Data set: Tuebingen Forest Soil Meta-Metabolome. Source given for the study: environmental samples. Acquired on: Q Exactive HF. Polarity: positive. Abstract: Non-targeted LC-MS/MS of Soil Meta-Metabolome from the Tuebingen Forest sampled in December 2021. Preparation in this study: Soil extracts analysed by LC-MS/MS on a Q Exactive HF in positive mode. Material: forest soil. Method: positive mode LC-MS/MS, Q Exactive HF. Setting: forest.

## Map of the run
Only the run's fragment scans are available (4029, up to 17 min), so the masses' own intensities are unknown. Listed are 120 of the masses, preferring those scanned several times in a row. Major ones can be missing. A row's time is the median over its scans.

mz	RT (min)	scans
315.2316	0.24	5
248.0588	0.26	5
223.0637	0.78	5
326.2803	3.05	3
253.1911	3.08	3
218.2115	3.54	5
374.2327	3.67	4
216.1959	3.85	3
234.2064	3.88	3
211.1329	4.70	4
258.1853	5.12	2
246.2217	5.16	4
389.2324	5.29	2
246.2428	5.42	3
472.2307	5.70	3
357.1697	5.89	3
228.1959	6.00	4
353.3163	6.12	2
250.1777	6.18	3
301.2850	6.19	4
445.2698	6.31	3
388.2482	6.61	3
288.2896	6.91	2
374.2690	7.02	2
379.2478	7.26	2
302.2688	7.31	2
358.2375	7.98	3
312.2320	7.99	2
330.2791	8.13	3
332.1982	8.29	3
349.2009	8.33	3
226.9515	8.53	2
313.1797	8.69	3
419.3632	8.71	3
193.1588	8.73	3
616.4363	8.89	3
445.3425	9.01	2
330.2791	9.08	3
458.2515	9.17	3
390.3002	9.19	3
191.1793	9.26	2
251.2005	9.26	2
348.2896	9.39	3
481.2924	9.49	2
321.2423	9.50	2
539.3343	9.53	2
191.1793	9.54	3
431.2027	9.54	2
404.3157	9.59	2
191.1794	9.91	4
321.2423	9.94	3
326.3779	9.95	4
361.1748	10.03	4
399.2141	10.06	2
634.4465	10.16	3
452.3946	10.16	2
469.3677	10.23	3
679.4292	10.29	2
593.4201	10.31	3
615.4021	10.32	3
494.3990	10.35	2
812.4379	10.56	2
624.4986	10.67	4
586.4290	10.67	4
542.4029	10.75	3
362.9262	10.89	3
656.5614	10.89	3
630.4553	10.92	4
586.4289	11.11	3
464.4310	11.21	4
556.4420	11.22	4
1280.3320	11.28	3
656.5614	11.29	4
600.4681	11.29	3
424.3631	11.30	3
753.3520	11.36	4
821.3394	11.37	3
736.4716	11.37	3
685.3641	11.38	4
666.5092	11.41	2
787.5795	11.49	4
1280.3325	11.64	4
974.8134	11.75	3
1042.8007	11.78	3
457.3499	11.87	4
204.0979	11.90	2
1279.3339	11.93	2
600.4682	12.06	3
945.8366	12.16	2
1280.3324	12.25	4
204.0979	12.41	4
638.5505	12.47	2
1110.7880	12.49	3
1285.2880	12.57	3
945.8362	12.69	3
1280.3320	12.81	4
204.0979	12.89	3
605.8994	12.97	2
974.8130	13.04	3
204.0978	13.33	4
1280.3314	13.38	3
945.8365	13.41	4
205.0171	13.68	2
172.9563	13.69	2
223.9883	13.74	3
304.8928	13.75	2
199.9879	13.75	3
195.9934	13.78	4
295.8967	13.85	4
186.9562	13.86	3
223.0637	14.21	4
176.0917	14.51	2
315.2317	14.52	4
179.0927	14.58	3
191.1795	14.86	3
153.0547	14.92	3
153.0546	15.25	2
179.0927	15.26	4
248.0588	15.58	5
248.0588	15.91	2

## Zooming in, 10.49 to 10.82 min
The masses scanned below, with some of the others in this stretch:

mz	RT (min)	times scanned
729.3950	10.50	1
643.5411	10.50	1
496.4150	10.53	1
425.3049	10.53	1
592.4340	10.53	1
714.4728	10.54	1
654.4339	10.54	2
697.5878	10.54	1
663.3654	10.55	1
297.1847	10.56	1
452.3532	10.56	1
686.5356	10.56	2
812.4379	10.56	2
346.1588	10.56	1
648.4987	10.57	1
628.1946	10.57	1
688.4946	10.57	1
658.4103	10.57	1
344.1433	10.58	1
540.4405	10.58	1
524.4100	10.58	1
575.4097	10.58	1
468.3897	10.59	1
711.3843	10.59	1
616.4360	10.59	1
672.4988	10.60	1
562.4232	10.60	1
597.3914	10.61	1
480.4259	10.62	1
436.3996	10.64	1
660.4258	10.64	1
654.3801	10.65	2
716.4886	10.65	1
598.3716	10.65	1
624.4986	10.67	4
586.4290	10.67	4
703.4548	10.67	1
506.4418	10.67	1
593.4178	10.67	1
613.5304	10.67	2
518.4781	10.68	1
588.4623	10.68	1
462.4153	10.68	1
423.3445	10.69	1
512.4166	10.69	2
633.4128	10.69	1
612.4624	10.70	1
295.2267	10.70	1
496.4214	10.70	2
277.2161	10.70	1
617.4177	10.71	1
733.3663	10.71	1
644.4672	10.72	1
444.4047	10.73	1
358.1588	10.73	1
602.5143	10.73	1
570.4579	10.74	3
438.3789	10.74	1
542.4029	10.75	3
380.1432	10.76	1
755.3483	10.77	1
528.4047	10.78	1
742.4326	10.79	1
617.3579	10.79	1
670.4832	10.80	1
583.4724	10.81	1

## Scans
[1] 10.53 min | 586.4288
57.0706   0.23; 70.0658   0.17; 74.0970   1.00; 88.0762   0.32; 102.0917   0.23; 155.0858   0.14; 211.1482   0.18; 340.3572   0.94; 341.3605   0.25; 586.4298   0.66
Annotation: Formula candidates: C36H60NO3S+ 0.79. Top candidate: [M+H]+ of C36H59NO3S. Under C36H60NO3S+: fragment formulas: 340.3572 C22H46NO+, 211.1482 C16H19+, 155.0858 C12H11+, 102.0917 C5H12NO+, 88.0762 C4H10NO+, 74.0970 C4H12N+, 70.0658 C4H8N+, 57.0706 C4H9+.

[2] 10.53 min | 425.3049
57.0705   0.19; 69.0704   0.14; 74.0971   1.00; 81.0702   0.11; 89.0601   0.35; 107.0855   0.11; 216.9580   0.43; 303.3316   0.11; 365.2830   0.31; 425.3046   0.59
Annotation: Ion formula probably C28H41O3+. This spectrum alone may not be enough to confirm it.

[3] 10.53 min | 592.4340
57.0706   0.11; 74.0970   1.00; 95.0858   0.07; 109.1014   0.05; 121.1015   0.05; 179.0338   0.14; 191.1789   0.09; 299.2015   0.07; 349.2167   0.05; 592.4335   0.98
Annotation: Formula candidates: C31H63NO7P+ 0.51. Top candidate: [M+H]+ of C31H62NO7P. Under C31H63NO7P+: peaks explained: 299.2015 C20H27O2+, 191.1789 C14H23+, 179.0338 C9H7O4+, 109.1014 C8H13+, 95.0858 C7H11+, 74.0970 C4H12N+, 57.0706 C4H9+.

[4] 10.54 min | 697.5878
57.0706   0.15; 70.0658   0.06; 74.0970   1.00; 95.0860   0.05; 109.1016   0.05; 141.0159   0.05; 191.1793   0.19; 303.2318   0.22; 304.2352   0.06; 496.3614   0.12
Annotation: Small ions: 109.1016 C8H13+, 95.0860 C7H11+, 74.0970 C4H12N+.

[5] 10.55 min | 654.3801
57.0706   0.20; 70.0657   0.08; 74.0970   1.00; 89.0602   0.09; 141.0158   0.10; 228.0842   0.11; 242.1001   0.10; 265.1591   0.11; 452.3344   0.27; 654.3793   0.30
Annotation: Small ions: 89.0602 C4H9O2+, 74.0970 C4H12N+, 70.0657 C4H8N+.

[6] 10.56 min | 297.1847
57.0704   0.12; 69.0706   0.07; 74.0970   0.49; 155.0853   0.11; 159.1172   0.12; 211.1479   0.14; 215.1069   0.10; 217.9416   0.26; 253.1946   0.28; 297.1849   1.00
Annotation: Ion formula probably C20H25O2+.

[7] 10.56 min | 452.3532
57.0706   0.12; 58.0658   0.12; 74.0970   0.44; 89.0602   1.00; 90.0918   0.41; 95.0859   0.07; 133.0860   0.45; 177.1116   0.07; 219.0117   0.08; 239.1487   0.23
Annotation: Small ions: 95.0859 C7H11+, 90.0918 C4H12NO+, 89.0602 C4H9O2+, 74.0970 C4H12N+. Often a marker: 89.0602 (polyethylene glycol unit); isomers are possible.

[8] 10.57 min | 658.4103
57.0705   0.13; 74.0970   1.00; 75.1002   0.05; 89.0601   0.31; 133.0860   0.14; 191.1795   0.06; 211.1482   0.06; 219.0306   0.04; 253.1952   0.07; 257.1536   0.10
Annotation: Small ions: 89.0601 C4H9O2+, 74.0970 C4H12N+. Often a marker: 89.0601 (polyethylene glycol unit); isomers are possible.

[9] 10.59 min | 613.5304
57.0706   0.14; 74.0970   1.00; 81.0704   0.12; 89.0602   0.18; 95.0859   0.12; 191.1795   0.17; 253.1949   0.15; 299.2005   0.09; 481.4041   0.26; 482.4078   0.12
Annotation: Small ions: 95.0859 C7H11+, 89.0602 C4H9O2+, 81.0704 C6H9+, 74.0970 C4H12N+. Often a marker: 89.0602 (polyethylene glycol unit); isomers are possible. Formula candidates: C39H69N2O3+ 0.44.

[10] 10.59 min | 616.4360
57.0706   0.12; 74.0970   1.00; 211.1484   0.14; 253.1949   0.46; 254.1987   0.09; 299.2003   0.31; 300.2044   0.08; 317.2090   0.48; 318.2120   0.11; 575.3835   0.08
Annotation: Ion formula C40H58NO4+; adduct and structure open. This ion alone may not settle the call. (p = 0.92).
Peak formulas, by exact mass: 299.2003 = C20H27O2+; 253.1949 = C19H25+; 211.1484 = C16H19+; 74.0970 = C4H12N+; 57.0706 = C4H9+

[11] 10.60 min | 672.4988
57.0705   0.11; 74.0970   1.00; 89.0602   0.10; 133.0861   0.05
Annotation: Formula candidates: C44H66NO4+ 0.59. Under C44H66NO4+: assigned product ions: 74.0970 C4H12N+, 57.0705 C4H9+.

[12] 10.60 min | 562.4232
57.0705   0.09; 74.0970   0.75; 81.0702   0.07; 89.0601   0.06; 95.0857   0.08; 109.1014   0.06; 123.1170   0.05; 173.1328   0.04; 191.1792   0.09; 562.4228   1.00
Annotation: Ion formula probably C35H57NNaO3+. This ion alone may not settle the call. (p = 0.70).
Peak formulas, by exact mass: 562.4228 = precursor; 191.1792 = C14H23+; 173.1328 = C13H17+; 123.1170 = C9H15+; 109.1014 = C8H13+; 95.0857 = C7H11+; 81.0702 = C6H9+; 74.0970 = C4H12N+; 57.0705 = C4H9+

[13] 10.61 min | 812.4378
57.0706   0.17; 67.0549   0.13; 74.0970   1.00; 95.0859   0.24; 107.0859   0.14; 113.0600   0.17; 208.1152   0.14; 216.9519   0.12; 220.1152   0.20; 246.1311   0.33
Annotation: Small ions: 113.0600 C6H9O2+, 107.0859 C8H11+, 95.0859 C7H11+, 74.0970 C4H12N+.

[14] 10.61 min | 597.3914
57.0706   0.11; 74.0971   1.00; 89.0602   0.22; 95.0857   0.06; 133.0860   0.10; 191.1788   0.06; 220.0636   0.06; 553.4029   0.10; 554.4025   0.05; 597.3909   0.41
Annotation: Mass differences fit CO2 to 553.4029. Small ions: 95.0857 C7H11+, 89.0602 C4H9O2+, 74.0971 C4H12N+. Often a marker: 89.0602 (polyethylene glycol unit); isomers are possible.

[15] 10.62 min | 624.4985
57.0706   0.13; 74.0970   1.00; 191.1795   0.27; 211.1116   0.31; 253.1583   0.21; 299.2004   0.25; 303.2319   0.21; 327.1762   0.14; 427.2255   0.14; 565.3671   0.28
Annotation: Ion formula probably C40H66NO4+. (p = 0.60).
Peak formulas, by exact mass: 303.2319 = C20H31O2+; 299.2004 = C20H27O2+; 253.1583 = C18H21O+; 211.1116 = C15H15O+; 191.1795 = C14H23+; 74.0970 = C4H12N+; 57.0706 = C4H9+

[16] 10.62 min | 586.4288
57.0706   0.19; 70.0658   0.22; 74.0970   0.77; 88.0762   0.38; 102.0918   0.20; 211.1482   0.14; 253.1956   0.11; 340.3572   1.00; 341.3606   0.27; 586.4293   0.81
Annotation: Small ions: 102.0918 C5H12NO+, 88.0762 C4H10NO+, 74.0970 C4H12N+. Formula candidates: C30H61NNaO8+ 0.37.

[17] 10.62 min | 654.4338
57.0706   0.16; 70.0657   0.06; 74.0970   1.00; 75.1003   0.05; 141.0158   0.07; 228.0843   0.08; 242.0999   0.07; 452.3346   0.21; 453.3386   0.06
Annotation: Small ions: 74.0970 C4H12N+, 70.0657 C4H8N+.

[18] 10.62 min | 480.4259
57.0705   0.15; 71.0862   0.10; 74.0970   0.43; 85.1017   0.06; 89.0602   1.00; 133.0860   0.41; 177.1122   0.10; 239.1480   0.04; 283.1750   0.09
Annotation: Ion formula C26H58NO6+; adduct and structure open. (p = 0.98). Likely class: Organooxygen compounds.
Peak formulas, by exact mass: 85.1017 = C6H13+; 71.0862 = C5H11+; 57.0705 = C4H9+

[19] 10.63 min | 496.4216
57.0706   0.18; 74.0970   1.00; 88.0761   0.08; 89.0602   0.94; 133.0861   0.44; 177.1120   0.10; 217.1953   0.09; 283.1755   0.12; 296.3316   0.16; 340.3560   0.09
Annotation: Ion formula C26H58NO7+; adduct and structure open. (p = 0.96).
Peak formulas, by exact mass: 283.1755 = C12H27O7+; 217.1953 = C16H25+; 57.0706 = C4H9+

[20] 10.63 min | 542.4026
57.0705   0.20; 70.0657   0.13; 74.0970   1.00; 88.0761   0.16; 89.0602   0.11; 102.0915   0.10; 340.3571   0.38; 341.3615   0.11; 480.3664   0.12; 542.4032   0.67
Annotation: Small ions: 102.0915 C5H12NO+, 89.0602 C4H9O2+, 88.0761 C4H10NO+, 74.0970 C4H12N+, 70.0657 C4H8N+.

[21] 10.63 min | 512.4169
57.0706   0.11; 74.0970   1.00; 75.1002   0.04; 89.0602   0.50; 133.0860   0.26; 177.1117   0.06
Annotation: Ion formula probably C26H58NO8+. (p = 0.89). Likely class: Organooxygen compounds.
Peak formulas, by exact mass: 177.1117 = C8H17O4+; 89.0602 = C4H9O2+; 57.0706 = C4H9+

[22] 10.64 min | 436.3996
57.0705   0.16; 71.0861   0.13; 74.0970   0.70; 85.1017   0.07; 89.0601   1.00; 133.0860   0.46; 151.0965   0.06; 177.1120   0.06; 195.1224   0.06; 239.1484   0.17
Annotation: Ion formula C24H54NO5+; adduct and structure open. (p = 0.99). Likely class: Organooxygen compounds.
Peak formulas, by exact mass: 195.1224 = C8H19O5+; 151.0965 = C6H15O4+; 85.1017 = C6H13+; 71.0861 = C5H11+; 57.0705 = C4H9+

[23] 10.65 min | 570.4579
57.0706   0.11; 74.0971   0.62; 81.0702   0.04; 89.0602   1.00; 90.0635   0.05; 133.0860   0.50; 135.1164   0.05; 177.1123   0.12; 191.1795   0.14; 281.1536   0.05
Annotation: Ion formula probably C29H64NO9+. (p = 0.83). Likely class: Organooxygen compounds.
Peak formulas, by exact mass: 191.1795 = C14H23+; 177.1123 = C8H17O4+; 135.1164 = C10H15+; 89.0602 = C4H9O2+; 81.0702 = C6H9+; 57.0706 = C4H9+

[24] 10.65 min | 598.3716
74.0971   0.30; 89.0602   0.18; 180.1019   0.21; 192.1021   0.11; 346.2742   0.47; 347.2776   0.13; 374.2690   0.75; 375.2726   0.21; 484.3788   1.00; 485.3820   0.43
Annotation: Ion formula probably C33H53NNaO7+. This ion alone may not settle the call. (p = 0.80).
Peak formulas, by exact mass: 484.3788 = C31H50NO3+ (loss of C2H3NaO4); 374.2690 = C23H36NO3+; 346.2742 = C22H36NO2+; 192.1021 = C11H14NO2+; 180.1019 = C10H14NO2+; 74.0971 = C4H12N+

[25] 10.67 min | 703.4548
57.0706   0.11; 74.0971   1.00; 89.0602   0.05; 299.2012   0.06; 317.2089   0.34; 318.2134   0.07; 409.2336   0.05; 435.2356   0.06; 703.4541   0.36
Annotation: Small ions: 89.0602 C4H9O2+, 74.0971 C4H12N+.

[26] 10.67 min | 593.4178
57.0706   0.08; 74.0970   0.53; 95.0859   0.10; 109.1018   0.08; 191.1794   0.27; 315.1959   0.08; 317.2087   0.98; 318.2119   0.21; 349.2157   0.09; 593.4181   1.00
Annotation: Small ions: 109.1018 C8H13+, 95.0859 C7H11+, 74.0970 C4H12N+.

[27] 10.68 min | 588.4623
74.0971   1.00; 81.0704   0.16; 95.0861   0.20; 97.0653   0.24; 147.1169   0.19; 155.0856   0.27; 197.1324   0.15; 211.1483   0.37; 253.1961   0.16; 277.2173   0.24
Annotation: Formula candidates: C36H62NO5+ 0.84. Under C36H62NO5+: assigned ions: 277.2173 C18H29O2+, 253.1961 C19H25+, 211.1483 C16H19+, 197.1324 C15H17+, 155.0856 C12H11+, 147.1169 C11H15+, 97.0653 C6H9O+, 95.0861 C7H11+, 81.0704 C6H9+.

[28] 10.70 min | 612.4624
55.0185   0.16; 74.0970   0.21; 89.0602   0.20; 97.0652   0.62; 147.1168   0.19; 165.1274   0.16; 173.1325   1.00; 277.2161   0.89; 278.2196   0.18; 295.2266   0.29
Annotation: Formula candidates: C38H62NO5+ 0.82. Under C38H62NO5+: assigned ions: 295.2266 C18H31O3+, 277.2161 C18H29O2+, 173.1325 C13H17+, 165.1274 C11H17O+, 147.1168 C11H15+, 97.0652 C6H9O+, 55.0185 C3H3O+.

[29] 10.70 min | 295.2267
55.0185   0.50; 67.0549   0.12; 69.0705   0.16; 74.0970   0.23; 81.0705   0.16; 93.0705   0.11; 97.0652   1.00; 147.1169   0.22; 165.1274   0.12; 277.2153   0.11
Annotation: Ion formula C18H31O3+; adduct and structure open. (p = 1.00).
Peak formulas, by exact mass: 165.1274 = C11H17O+ (loss of C7H14O2); 147.1169 = C11H15+ (loss of C7H16O3); 97.0652 = C6H9O+ (loss of C12H22O2); 93.0705 = C7H9+; 81.0705 = C6H9+; 69.0705 = C5H9+; 67.0549 = C5H7+; 55.0185 = C3H3O+

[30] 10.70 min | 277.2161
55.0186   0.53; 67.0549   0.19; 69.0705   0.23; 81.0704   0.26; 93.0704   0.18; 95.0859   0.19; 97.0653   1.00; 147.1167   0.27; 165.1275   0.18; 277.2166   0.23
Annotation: Ion formula C18H29O2+; adduct and structure open. (p = 1.00).
Peak formulas, by exact mass: 277.2166 = precursor; 165.1275 = C11H17O+ (loss of C7H12O); 147.1167 = C11H15+ (loss of C7H14O2); 97.0653 = C6H9O+ (loss of C12H20O); 95.0859 = C7H11+ (loss of C11H18O2); 93.0704 = C7H9+ (loss of C11H20O2); 81.0704 = C6H9+ (loss of C12H20O2); 69.0705 = C5H9+; 67.0549 = C5H7+; 55.0186 = C3H3O+

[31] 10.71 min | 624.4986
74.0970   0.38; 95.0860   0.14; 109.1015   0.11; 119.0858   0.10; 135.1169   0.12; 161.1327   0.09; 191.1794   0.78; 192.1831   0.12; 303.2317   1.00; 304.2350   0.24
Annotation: Ion formula probably C40H66NO4+. (p = 0.79).
Peak formulas, by exact mass: 303.2317 = C20H31O2+; 191.1794 = C14H23+; 161.1327 = C12H17+; 135.1169 = C10H15+; 119.0858 = C9H11+; 109.1015 = C8H13+; 95.0860 = C7H11+

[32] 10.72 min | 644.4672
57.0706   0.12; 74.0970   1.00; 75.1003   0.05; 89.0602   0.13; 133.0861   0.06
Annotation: Formula candidates: C42H62NO4+ 0.62. Under C42H62NO4+: assigned product ions: 74.0970 C4H12N+, 57.0706 C4H9+.

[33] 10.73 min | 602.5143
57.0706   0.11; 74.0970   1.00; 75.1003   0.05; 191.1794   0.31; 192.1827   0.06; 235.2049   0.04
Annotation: Ion formula C38H68NO4+; adduct and structure open. (p = 0.99).
Peak formulas, by exact mass: 191.1794 = C14H23+; 57.0706 = C4H9+

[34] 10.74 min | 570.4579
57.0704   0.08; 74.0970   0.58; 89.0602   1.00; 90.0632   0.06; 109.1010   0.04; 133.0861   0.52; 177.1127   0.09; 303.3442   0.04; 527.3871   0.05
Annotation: Ion formula probably C29H64NO9+. (p = 0.83). Likely class: Organooxygen compounds.
Peak formulas, by exact mass: 177.1127 = C8H17O4+; 109.1010 = C8H13+; 89.0602 = C4H9O2+; 57.0704 = C4H9+

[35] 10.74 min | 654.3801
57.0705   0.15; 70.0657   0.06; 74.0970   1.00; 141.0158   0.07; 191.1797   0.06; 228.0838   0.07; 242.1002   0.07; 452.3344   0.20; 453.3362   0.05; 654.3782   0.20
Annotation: Small ions: 74.0970 C4H12N+, 70.0657 C4H8N+.

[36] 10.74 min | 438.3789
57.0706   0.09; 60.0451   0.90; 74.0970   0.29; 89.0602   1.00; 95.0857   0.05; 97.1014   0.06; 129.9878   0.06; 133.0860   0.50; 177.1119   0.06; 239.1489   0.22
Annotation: Ion formula C23H52NO6+; adduct and structure open. (p = 0.97). Likely class: Organooxygen compounds.
Peak formulas, by exact mass: 239.1489 = C10H23O6+ (loss of C13H29N); 97.1014 = C7H13+; 95.0857 = C7H11+; 57.0706 = C4H9+

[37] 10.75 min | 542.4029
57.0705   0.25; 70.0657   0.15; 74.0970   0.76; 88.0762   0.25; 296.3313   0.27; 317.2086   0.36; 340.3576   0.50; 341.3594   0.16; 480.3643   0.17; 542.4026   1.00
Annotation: Small ions: 88.0762 C4H10NO+, 74.0970 C4H12N+, 70.0657 C4H8N+. Often a marker: 70.0657 (proline immonium); isomers are possible.

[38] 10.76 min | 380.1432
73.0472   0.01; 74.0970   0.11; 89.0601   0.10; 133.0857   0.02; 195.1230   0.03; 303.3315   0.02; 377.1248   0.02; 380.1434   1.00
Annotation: Small ions: 89.0601 C4H9O2+, 74.0970 C4H12N+. Often a marker: 89.0601 (polyethylene glycol unit); isomers are possible.

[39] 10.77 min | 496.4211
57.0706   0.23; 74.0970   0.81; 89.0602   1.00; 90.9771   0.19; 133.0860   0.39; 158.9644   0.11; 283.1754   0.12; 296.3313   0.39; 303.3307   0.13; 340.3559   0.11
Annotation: Ion formula C26H58NO7+; adduct and structure open. (p = 0.96).
Peak formulas, by exact mass: 283.1754 = C12H27O7+; 57.0706 = C4H9+

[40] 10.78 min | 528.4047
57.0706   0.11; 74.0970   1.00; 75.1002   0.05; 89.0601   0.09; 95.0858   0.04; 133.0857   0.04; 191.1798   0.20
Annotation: Ion formula C33H54NO4+; adduct and structure open. (p = 0.99).
Peak formulas, by exact mass: 191.1798 = C14H23+; 95.0858 = C7H11+; 57.0706 = C4H9+

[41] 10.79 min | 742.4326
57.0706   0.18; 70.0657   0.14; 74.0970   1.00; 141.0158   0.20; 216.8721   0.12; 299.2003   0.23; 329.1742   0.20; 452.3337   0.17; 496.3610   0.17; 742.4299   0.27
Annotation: Small ions: 74.0970 C4H12N+, 70.0657 C4H8N+.

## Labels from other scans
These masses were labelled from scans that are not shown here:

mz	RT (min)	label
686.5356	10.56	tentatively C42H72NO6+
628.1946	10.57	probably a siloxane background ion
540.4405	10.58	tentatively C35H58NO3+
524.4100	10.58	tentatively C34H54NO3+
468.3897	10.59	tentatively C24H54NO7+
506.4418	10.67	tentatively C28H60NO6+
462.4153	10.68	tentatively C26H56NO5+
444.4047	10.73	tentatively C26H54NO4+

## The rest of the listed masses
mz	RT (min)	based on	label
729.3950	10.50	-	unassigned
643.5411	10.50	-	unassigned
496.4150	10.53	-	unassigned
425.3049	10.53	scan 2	tentatively C28H41O3+
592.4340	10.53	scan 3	unassigned
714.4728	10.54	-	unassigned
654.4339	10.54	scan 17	unassigned
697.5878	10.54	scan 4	unassigned
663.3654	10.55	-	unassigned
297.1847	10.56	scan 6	tentatively C20H25O2+
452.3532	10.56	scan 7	unassigned
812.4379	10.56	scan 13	unassigned
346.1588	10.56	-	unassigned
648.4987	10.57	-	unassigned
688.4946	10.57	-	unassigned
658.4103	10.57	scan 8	unassigned
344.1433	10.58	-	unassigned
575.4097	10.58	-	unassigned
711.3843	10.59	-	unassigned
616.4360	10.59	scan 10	probably C40H58NO4+
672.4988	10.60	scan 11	unassigned
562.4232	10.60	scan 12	tentatively C35H57NNaO3+
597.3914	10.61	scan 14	unassigned
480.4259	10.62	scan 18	C26H58NO6+
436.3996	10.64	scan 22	C24H54NO5+
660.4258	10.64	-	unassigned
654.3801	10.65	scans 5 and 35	unassigned
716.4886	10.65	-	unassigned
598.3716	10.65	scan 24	tentatively C33H53NNaO7+
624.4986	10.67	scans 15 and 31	tentatively C40H66NO4+
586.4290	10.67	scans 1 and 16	unassigned
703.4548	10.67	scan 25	unassigned
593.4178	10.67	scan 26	unassigned
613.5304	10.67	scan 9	unassigned
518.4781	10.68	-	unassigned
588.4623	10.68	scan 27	unassigned
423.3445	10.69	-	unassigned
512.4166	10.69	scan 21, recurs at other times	tentatively C26H58NO8+ (perhaps background, or a peak's tail)
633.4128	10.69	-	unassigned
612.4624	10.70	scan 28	unassigned
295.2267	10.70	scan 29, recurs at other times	C18H31O3+ (perhaps background, or a peak's tail)
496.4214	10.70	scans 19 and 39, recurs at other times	C26H58NO7+ (perhaps background, or a peak's tail)
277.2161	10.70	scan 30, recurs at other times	C18H29O2+ (perhaps background, or a peak's tail)
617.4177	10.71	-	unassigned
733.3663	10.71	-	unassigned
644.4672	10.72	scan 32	unassigned
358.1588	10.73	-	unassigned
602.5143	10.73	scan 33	C38H68NO4+
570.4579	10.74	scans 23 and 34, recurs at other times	tentatively C29H64NO9+ (perhaps background, or a peak's tail)
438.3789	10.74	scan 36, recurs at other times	C23H52NO6+ (perhaps background, or a peak's tail)
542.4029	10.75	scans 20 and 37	unassigned
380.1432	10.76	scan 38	unassigned
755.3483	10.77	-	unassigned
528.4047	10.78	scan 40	C33H54NO4+
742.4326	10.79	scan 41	unassigned
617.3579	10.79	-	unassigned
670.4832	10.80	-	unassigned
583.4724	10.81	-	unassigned